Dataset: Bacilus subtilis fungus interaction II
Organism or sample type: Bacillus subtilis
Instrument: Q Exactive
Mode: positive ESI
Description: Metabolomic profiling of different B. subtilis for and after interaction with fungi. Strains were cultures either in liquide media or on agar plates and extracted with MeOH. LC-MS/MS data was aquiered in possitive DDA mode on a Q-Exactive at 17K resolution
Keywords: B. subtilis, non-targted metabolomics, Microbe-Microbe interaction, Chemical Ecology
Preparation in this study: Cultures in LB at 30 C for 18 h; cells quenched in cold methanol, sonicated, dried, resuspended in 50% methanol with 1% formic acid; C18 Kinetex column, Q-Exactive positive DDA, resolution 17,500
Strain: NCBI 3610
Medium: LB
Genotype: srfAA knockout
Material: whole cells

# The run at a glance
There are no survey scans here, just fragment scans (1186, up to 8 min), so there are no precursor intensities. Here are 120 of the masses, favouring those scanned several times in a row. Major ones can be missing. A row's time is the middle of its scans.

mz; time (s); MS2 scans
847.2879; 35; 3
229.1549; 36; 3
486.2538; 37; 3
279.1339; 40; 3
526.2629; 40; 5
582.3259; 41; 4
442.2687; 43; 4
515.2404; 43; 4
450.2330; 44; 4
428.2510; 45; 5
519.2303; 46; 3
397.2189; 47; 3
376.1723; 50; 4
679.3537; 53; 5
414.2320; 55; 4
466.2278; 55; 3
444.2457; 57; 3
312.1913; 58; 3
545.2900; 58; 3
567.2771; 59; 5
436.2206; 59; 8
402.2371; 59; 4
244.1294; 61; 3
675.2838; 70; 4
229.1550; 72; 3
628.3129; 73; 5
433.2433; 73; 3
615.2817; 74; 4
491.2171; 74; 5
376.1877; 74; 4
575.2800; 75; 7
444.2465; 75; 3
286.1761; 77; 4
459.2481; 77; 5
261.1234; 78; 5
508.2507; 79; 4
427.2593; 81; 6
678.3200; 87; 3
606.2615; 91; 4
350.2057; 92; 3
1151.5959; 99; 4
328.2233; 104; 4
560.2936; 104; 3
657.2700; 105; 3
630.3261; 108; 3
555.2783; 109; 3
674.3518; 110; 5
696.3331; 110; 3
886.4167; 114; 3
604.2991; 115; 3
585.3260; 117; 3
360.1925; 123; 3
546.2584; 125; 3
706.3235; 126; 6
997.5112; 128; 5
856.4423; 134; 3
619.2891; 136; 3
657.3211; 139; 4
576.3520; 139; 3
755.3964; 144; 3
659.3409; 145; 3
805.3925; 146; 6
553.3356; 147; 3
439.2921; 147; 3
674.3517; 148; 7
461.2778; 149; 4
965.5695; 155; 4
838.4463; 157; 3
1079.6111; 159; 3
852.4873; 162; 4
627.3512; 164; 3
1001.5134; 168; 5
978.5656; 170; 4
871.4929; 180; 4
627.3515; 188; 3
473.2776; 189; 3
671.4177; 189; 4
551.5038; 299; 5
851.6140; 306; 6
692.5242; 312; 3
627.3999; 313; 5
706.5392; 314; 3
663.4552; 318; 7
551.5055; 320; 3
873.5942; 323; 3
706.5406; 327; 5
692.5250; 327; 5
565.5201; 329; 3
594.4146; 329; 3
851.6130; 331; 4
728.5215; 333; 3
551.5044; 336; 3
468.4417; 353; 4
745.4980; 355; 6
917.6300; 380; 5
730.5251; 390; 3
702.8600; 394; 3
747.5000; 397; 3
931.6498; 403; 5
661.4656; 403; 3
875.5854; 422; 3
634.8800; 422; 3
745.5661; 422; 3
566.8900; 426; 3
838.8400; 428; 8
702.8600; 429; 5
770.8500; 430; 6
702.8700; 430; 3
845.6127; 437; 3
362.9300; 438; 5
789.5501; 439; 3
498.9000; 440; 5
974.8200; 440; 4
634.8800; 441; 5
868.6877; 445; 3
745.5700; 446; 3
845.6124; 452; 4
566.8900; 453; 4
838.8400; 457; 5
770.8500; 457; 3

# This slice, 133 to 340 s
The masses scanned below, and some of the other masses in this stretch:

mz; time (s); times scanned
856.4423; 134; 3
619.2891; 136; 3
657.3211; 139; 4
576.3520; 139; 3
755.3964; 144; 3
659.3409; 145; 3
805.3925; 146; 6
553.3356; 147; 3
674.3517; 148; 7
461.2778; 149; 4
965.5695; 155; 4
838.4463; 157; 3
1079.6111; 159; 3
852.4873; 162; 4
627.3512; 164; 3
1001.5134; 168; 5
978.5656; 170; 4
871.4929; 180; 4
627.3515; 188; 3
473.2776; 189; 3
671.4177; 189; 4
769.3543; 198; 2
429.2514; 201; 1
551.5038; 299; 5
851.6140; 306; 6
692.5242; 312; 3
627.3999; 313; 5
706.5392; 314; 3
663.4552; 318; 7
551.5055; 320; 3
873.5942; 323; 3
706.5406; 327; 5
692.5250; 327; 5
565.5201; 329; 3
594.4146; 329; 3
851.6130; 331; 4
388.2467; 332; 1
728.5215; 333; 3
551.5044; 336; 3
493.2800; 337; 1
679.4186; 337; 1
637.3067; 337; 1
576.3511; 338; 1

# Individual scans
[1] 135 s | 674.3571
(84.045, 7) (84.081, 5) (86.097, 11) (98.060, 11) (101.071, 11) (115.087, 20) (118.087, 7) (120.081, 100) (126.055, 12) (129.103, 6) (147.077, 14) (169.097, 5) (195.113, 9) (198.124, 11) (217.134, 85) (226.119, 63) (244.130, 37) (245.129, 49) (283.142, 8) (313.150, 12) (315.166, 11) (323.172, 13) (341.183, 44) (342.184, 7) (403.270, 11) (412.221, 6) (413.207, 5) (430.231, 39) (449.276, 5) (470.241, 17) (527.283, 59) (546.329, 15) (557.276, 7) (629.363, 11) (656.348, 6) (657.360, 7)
Tentatively CC(C)C(NC(=O)C(CO)NC(=O)C(CCC(N)=O)NC(=O)C1CCCN1C(=O)C1CCCN1C(=O)C(N)Cc1ccccc1)C(=O)O or a related isomer (C32H47N7O9, [M+H]+). Estimated probability 0.68. Class: Polypeptides. A better scan would help confirm this.
Fragment ions:
m/z 84.045 C4H6NO+
m/z 84.081 C5H10N+
m/z 86.097 C5H12N+
m/z 98.060 C5H8NO+
m/z 101.071 C4H9N2O+
m/z 115.087 C5H11N2O+
m/z 118.087 C5H12NO2+
m/z 120.081 C8H10N+
m/z 126.055 C6H8NO2+
m/z 129.103 C6H13N2O+
m/z 147.077 C5H11N2O3+
m/z 169.097 C8H13N2O2+
m/z 195.113 C10H15N2O2+
m/z 198.124 C9H16N3O2+
m/z 217.134 C13H17N2O+
m/z 226.119 C10H16N3O3+
m/z 245.129 C14H17N2O2+
m/z 283.142 C12H19N4O4+

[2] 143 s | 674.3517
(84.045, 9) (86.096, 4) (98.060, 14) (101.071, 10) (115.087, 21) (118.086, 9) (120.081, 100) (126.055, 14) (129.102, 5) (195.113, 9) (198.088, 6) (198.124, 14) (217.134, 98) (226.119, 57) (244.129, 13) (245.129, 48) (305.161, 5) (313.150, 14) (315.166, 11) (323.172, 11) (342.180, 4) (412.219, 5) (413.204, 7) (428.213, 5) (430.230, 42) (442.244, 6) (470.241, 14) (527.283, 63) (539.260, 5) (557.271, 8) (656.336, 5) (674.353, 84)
Likely CC(C)C(NC(=O)C(CO)NC(=O)C(CCC(N)=O)NC(=O)C1CCCN1C(=O)C1CCCN1C(=O)C(N)Cc1ccccc1)C(=O)O or a close isomer (C32H47N7O9, [M+H]+). Estimated probability 0.75.
Fragment ions:
m/z 84.045 C4H6NO+
m/z 86.096 C5H12N+
m/z 98.060 C5H8NO+
m/z 101.071 C4H9N2O+
m/z 115.087 C5H11N2O+
m/z 118.086 C5H12NO2+
m/z 120.081 C8H10N+
m/z 126.055 C6H8NO2+
m/z 129.102 C6H13N2O+
m/z 195.113 C10H15N2O2+
m/z 198.088 C8H12N3O3+
m/z 198.124 C9H16N3O2+
m/z 217.134 C13H17N2O+
m/z 226.119 C10H16N3O3+
m/z 245.129 C14H17N2O2+
m/z 656.336 C32H46N7O8+ loss of H2O
m/z 674.353 C32H48N7O9+ (precursor)

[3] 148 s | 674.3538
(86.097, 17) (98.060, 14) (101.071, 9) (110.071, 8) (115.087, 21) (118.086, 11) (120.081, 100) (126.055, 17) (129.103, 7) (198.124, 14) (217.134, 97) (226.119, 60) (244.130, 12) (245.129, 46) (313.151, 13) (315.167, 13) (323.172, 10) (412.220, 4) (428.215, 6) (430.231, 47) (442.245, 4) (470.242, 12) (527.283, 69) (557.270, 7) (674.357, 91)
Likely CC(C)C(NC(=O)C(CO)NC(=O)C(CCC(N)=O)NC(=O)C1CCCN1C(=O)C1CCCN1C(=O)C(N)Cc1ccccc1)C(=O)O or a close isomer (C32H47N7O9, [M+H]+). Estimated probability 0.75.
Fragment ions:
m/z 86.097 C5H12N+
m/z 98.060 C5H8NO+
m/z 101.071 C4H9N2O+
m/z 110.071 C5H8N3+
m/z 115.087 C5H11N2O+
m/z 118.086 C5H12NO2+
m/z 120.081 C8H10N+
m/z 126.055 C6H8NO2+
m/z 129.103 C6H13N2O+
m/z 198.124 C9H16N3O2+
m/z 217.134 C13H17N2O+
m/z 226.119 C10H16N3O3+
m/z 245.129 C14H17N2O2+
m/z 412.220 C18H30N5O6+
m/z 557.270 C27H37N6O7+ loss of C5H11NO2
m/z 674.357 C32H48N7O9+ (precursor)

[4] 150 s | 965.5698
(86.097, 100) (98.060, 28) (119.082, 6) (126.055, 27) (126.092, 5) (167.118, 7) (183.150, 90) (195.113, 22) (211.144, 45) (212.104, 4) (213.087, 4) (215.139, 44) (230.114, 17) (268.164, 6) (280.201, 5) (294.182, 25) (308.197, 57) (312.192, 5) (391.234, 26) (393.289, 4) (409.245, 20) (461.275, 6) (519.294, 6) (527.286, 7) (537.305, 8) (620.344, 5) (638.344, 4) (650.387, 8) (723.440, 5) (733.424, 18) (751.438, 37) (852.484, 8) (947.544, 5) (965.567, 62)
Tentative composition C45H77N10O13+. Estimated probability 0.51.
Fragment ions:
m/z 86.097 C5H12N+
m/z 98.060 C5H8NO+
m/z 119.082 C4H11N2O2+
m/z 126.055 C6H8NO2+
m/z 126.092 C7H12NO+
m/z 167.118 C9H15N2O+
m/z 183.150 C10H19N2O+
m/z 195.113 C10H15N2O2+
m/z 211.144 C11H19N2O2+
m/z 212.104 C9H14N3O3+
m/z 215.139 C10H19N2O3+
m/z 294.182 C15H24N3O3+
m/z 965.567 C45H77N10O13+ (precursor)

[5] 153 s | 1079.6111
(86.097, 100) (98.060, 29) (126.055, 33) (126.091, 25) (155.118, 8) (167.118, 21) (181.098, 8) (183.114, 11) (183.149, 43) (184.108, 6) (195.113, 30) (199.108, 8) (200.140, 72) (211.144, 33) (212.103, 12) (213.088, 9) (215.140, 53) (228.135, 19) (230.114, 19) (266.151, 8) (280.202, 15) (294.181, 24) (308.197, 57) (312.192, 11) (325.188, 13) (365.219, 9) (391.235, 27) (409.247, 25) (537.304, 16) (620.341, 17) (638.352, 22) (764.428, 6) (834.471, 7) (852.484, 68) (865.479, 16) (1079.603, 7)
Tentatively CCC(C)C(NC(=O)C(N)CC(N)=O)C(=O)N1CCCC1C(=O)N1CCCC1C(=O)NC(CC(C)C)C(=O)NC(C(=O)NC(CCC(N)=O)C(=O)NC(C(=O)N1CCCC1C(=O)NC(C(=O)O)C(C)C)C(C)O)C(C)O or a related isomer (C49H82N12O15, [M+H]+). Estimated probability 0.51.
Possible structures for C49H82N12O15 [M+H]+ (probability):
CCC(C)C(NC(=O)C(N)CC(N)=O)C(=O)N1CCCC1C(=O)N1CCCC1C(=O)NC(CC(C)C)C(=O)NC(C(=O)NC(CCC(N)=O)C(=O)NC(C(=O)N1CCCC1C(=O)NC(C(=O)O)C(C)C)C(C)O)C(C)O, p=0.29
something else, p=0.71
Fragment ions:
m/z 86.097 C5H12N+
m/z 98.060 C5H8NO+
m/z 126.055 C6H8NO2+
m/z 126.091 C7H12NO+
m/z 155.118 C8H15N2O+
m/z 167.118 C9H15N2O+
m/z 181.098 C9H13N2O2+
m/z 183.114 C9H15N2O2+
m/z 183.149 C10H19N2O+
m/z 184.108 C8H14N3O2+
m/z 195.113 C10H15N2O2+
m/z 199.108 C9H15N2O3+
m/z 200.140 C9H18N3O2+
m/z 211.144 C11H19N2O2+
m/z 212.103 C9H14N3O3+
m/z 215.140 C10H19N2O3+
m/z 228.135 C10H18N3O3+
m/z 266.151 C13H20N3O3+
m/z 1079.603 C49H83N12O15+ (precursor)

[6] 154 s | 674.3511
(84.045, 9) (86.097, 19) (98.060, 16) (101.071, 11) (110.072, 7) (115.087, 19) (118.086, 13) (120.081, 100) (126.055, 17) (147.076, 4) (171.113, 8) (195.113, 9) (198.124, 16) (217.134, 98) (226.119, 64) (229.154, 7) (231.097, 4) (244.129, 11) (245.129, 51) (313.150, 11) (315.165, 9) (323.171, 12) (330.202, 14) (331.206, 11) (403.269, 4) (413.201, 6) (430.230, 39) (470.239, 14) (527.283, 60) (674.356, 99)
Likely CC(C)C(NC(=O)C(CO)NC(=O)C(CCC(N)=O)NC(=O)C1CCCN1C(=O)C1CCCN1C(=O)C(N)Cc1ccccc1)C(=O)O or a close isomer (C32H47N7O9, [M+H]+). Estimated probability 0.74. Class: Polypeptides.
Fragment ions:
m/z 84.045 C4H6NO+
m/z 86.097 C5H12N+
m/z 98.060 C5H8NO+
m/z 101.071 C4H9N2O+
m/z 110.072 C5H8N3+
m/z 115.087 C5H11N2O+
m/z 118.086 C5H12NO2+
m/z 120.081 C8H10N+
m/z 126.055 C6H8NO2+
m/z 147.076 C5H11N2O3+
m/z 171.113 C8H15N2O2+
m/z 195.113 C10H15N2O2+
m/z 198.124 C9H16N3O2+
m/z 217.134 C13H17N2O+
m/z 226.119 C10H16N3O3+
m/z 229.154 C11H21N2O3+
m/z 245.129 C14H17N2O2+
m/z 331.206 C24H27O+
m/z 674.356 C32H48N7O9+ (precursor)

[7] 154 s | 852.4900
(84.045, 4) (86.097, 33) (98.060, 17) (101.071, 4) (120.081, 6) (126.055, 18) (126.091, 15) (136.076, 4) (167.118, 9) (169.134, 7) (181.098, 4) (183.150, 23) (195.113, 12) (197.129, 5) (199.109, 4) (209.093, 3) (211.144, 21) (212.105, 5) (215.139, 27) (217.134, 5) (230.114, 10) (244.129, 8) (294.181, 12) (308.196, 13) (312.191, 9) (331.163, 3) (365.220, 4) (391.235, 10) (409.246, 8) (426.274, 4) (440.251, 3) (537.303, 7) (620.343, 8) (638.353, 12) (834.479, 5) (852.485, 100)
Losses from the precursor: H2O to 834.479. By mass alone: 101.071 C4H9N2O+, 86.097 C5H12N+, 84.045 C4H6NO+. No formula scored well. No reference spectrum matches.

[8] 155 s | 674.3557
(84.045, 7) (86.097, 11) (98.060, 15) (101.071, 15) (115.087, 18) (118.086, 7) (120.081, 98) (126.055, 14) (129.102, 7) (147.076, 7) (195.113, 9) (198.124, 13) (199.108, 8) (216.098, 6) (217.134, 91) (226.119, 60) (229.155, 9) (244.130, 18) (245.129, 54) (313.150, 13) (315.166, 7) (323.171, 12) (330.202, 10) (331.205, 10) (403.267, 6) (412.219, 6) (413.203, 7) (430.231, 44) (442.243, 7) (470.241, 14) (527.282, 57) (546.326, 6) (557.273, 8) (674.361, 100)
By mass alone: 120.081 C8H10N+, 118.086 C5H12NO2+, 115.087 C5H11N2O+, 101.071 C4H9N2O+, 86.097 C5H12N+, 84.045 C4H6NO+. No formula scored well. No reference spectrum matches.

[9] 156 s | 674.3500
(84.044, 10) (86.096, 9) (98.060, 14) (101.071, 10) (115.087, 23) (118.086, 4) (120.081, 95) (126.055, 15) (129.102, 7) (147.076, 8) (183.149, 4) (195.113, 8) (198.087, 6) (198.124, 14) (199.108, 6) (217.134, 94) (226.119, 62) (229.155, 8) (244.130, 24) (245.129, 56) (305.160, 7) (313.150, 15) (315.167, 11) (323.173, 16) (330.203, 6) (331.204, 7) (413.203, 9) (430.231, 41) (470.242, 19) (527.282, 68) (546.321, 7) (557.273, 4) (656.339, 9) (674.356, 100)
Likely CC(C)C(NC(=O)C(CO)NC(=O)C(CCC(N)=O)NC(=O)C1CCCN1C(=O)C1CCCN1C(=O)C(N)Cc1ccccc1)C(=O)O or a close isomer (C32H47N7O9, [M+H]+). Estimated probability 0.74. Class: Polypeptides.
Fragment ions:
m/z 84.044 C4H6NO+
m/z 86.096 C5H12N+
m/z 98.060 C5H8NO+
m/z 101.071 C4H9N2O+
m/z 115.087 C5H11N2O+
m/z 118.086 C5H12NO2+
m/z 120.081 C8H10N+
m/z 126.055 C6H8NO2+
m/z 129.102 C6H13N2O+
m/z 147.076 C5H11N2O3+
m/z 183.149 C10H19N2O+
m/z 195.113 C10H15N2O2+
m/z 198.087 C8H12N3O3+
m/z 198.124 C9H16N3O2+
m/z 199.108 C9H15N2O3+
m/z 217.134 C13H17N2O+
m/z 226.119 C10H16N3O3+
m/z 229.155 C11H21N2O3+
m/z 245.129 C14H17N2O2+
m/z 527.282 C23H39N6O8+ loss of C9H9NO
m/z 656.339 C32H46N7O8+ loss of H2O
m/z 674.356 C32H48N7O9+ (precursor)

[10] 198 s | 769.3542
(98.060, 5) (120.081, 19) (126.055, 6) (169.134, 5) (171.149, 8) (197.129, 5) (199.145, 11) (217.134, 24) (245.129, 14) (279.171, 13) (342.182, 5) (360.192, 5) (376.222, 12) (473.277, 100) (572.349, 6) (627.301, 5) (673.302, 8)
Ion C39H50N6NaO9+, likely [M+Na]+ of C39H50N6O9; structure open. A better scan would help confirm this. Estimated probability 0.89.
Fragment ions:
m/z 98.060 C5H8NO+
m/z 120.081 C8H10N+
m/z 126.055 C6H8NO2+
m/z 169.134 C9H17N2O+
m/z 171.149 C9H19N2O+
m/z 217.134 C13H17N2O+

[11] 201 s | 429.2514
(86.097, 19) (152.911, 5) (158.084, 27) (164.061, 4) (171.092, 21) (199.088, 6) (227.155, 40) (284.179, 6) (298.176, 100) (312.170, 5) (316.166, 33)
Ion C23H33N4O4+, likely [M+H]+ of C23H32N4O4; structure open. Estimated probability 0.80.
Fragment ions:
m/z 86.097 C5H12N+
m/z 171.092 C11H11N2+
m/z 199.088 C12H11N2O+
m/z 227.155 C15H19N2+
m/z 298.176 C14H24N3O4+ loss of C9H9N
m/z 312.170 C18H22N3O2+ loss of C5H11NO2
m/z 316.166 C17H22N3O3+ loss of C6H11NO

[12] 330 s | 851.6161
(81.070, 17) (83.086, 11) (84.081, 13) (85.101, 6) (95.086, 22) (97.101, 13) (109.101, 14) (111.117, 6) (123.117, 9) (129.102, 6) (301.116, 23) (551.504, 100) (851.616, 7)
Ion C44H88N2O11P+, likely [M+H]+ of C44H87N2O11P; structure open. Estimated probability 0.91. Class: Glycerophospholipids.
Possible structures for C44H87N2O11P [M+H]+ (probability):
CCC(C)CCCCCCCCCCCCC(=O)OCC(COP(=O)(O)OCC(O)COC(=O)C(N)CCCCN)OC(=O)CCCCCCCCCCC(C)CC, p=0.29
CCCCCCCCCCCCCCCC(=O)OCC(COP(=O)(O)OCC(O)COC(=O)C(N)CCCCN)OC(=O)CCCCCCCCCCCCCCC, p=0.17
CCCCCCCCCCCCCCCCC(=O)OCC(COP(=O)(O)OCC(O)COC(=O)C(N)CCCCN)OC(=O)CCCCCCCCCCCCCC, p=0.13
something else, p=0.41
Fragment ions:
m/z 81.070 C6H9+
m/z 83.086 C6H11+
m/z 84.081 C5H10N+
m/z 85.101 C6H13+
m/z 95.086 C7H11+
m/z 97.101 C7H13+
m/z 109.101 C8H13+
m/z 111.117 C8H15+
m/z 123.117 C9H15+
m/z 129.102 C6H13N2O+
m/z 851.616 C44H88N2O11P+ (precursor)

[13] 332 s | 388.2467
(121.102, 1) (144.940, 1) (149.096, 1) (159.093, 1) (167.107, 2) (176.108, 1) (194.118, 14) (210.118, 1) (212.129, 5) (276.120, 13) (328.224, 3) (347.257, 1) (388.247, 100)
Losses from the precursor: C2H4O2 to 328.224. By mass alone: 121.102 C9H13+. No formula scored well. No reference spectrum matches.

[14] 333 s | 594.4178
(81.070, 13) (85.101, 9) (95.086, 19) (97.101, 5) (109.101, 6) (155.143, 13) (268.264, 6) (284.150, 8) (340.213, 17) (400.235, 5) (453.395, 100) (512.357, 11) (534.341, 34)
Ion formula C30H61NO8P+; adduct and structure open. Estimated probability 1.00.
Fragment ions:
m/z 81.070 C6H9+
m/z 85.101 C6H13+
m/z 95.086 C7H11+
m/z 97.101 C7H13+
m/z 109.101 C8H13+
m/z 155.143 C10H19O+
m/z 268.264 C17H34NO+
m/z 284.150 C14H22NO5+
m/z 453.395 C28H53O4+ loss of C2H8NO4P

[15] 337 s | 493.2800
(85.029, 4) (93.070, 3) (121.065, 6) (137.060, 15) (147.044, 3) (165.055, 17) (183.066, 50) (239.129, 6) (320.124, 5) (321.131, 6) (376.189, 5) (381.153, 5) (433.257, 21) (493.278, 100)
Ion C25H42NaO8+, likely [M+Na]+ of C25H42O8; structure open. Estimated probability 0.78.
Fragment ions:
m/z 85.029 C4H5O2+
m/z 93.070 C7H9+
m/z 121.065 C8H9O+
m/z 137.060 C8H9O2+
m/z 147.044 C9H7O2+
m/z 165.055 C9H9O3+
m/z 183.066 C9H11O4+
m/z 239.129 C13H19O4+
m/z 321.131 C15H22NaO6+ loss of C10H20O2
m/z 381.153 C17H26NaO8+ loss of C8H16
m/z 433.257 C23H38NaO6+ loss of C2H4O2
m/z 493.278 C25H42NaO8+ (precursor)

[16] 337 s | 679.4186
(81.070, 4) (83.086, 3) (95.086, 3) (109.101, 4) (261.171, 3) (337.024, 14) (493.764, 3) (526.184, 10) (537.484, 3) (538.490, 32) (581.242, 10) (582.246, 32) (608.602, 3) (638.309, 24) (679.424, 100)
By mass alone: 109.101 C8H13+, 95.086 C7H11+, 83.086 C6H11+, 81.070 C6H9+. No formula scored well. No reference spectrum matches.

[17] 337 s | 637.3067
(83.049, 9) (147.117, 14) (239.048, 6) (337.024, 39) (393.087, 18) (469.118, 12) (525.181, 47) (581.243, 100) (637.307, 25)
Tentatively CC(C)(C)c1ccc(OP2(=O)OCC3(CO2)COP(=O)(Oc2ccc(C(C)(C)C)cc2C(C)(C)C)OC3)c(C(C)(C)C)c1 (C33H50O8P2, [M+H]+). Estimated probability 0.65.
Possible structures for C33H50O8P2 [M+H]+ (probability):
CC(C)(C)c1ccc(OP2(=O)OCC3(CO2)COP(=O)(Oc2ccc(C(C)(C)C)cc2C(C)(C)C)OC3)c(C(C)(C)C)c1, p=0.65
something else, p=0.35
Fragment ions:
m/z 83.049 C5H7O+
m/z 147.117 C11H15+
m/z 393.087 C15H23O8P2+
m/z 469.118 C21H27O8P2+ loss of C12H24
m/z 525.181 C25H35O8P2+ loss of C8H16
m/z 581.243 C29H43O8P2+ loss of C4H8
m/z 637.307 C33H51O8P2+ (precursor)

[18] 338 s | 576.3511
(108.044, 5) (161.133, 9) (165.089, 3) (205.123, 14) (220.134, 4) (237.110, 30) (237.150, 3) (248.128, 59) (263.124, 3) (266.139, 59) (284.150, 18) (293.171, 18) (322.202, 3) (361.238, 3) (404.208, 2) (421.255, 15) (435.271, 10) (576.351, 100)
Tentative composition C30H51NNaO8+. Another ion of the same compound would help confirm this. Estimated probability 0.71.
Fragment ions:
m/z 108.044 C6H6NO+
m/z 161.133 C12H17+
m/z 165.089 C8H14NaO2+
m/z 205.123 C13H17O2+
m/z 220.134 C13H18NO2+
m/z 237.110 C11H18NaO4+
m/z 237.150 C14H21O3+
m/z 263.124 C13H20NaO4+
m/z 284.150 C14H22NO5+
m/z 293.171 C15H26NaO4+
m/z 404.208 C20H31NNaO6+ loss of C10H20O2
m/z 421.255 C22H38NaO6+ loss of C8H13NO2
m/z 435.271 C23H40NaO6+ loss of C7H11NO2
m/z 576.351 C30H51NNaO8+ (precursor)

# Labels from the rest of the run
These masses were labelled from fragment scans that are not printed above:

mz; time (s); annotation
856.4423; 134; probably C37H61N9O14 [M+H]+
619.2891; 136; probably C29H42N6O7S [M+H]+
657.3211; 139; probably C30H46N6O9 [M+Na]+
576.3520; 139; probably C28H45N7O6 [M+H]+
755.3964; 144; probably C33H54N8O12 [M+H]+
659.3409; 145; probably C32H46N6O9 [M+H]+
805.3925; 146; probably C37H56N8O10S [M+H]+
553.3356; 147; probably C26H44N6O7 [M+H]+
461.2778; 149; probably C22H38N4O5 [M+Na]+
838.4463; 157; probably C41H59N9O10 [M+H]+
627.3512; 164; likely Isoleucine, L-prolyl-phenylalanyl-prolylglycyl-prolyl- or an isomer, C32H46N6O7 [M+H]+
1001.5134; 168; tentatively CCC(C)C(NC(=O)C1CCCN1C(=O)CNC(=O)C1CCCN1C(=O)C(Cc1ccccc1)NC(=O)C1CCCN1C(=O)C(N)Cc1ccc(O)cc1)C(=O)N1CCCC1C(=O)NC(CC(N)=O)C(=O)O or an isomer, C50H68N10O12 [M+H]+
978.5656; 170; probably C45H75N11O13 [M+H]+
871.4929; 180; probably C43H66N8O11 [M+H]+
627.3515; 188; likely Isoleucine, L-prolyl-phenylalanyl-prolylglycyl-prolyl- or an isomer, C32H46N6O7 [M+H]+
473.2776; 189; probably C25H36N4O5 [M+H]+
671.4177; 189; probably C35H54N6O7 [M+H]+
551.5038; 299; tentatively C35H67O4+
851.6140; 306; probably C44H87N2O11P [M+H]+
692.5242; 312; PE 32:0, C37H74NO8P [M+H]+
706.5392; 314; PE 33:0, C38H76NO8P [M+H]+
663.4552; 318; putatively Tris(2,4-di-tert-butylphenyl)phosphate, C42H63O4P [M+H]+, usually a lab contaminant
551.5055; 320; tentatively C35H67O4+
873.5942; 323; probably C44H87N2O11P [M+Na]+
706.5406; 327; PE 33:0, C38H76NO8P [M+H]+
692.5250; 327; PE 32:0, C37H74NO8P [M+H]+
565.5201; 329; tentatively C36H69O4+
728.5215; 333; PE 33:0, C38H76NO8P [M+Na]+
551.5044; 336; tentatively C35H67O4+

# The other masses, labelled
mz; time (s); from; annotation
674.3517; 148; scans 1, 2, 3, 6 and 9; likely CC(C)C(NC(=O)C(CO)NC(=O)C(CCC(N)=O)NC(=O)C1CCCN1C(=O)C1CCCN1C(=O)C(N)Cc1ccccc1)C(=O)O or an isomer, C32H47N7O9 [M+H]+
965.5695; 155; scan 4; tentatively C45H77N10O13+
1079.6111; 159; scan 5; tentatively CCC(C)C(NC(=O)C(N)CC(N)=O)C(=O)N1CCCC1C(=O)N1CCCC1C(=O)NC(CC(C)C)C(=O)NC(C(=O)NC(CCC(N)=O)C(=O)NC(C(=O)N1CCCC1C(=O)NC(C(=O)O)C(C)C)C(C)O)C(C)O or an isomer, C49H82N12O15 [M+H]+
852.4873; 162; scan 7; unassigned
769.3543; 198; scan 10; probably C39H50N6O9 [M+Na]+
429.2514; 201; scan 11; probably C23H32N4O4 [M+H]+
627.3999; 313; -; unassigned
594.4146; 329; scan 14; C30H61NO8P+
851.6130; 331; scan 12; probably C44H87N2O11P [M+H]+
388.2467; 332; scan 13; unassigned
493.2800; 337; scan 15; probably C25H42O8 [M+Na]+
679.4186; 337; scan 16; unassigned
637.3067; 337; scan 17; tentatively CC(C)(C)c1ccc(OP2(=O)OCC3(CO2)COP(=O)(Oc2ccc(C(C)(C)C)cc2C(C)(C)C)OC3)c(C(C)(C)C)c1, C33H50O8P2 [M+H]+, usually a lab contaminant
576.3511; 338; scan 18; tentatively C30H51NNaO8+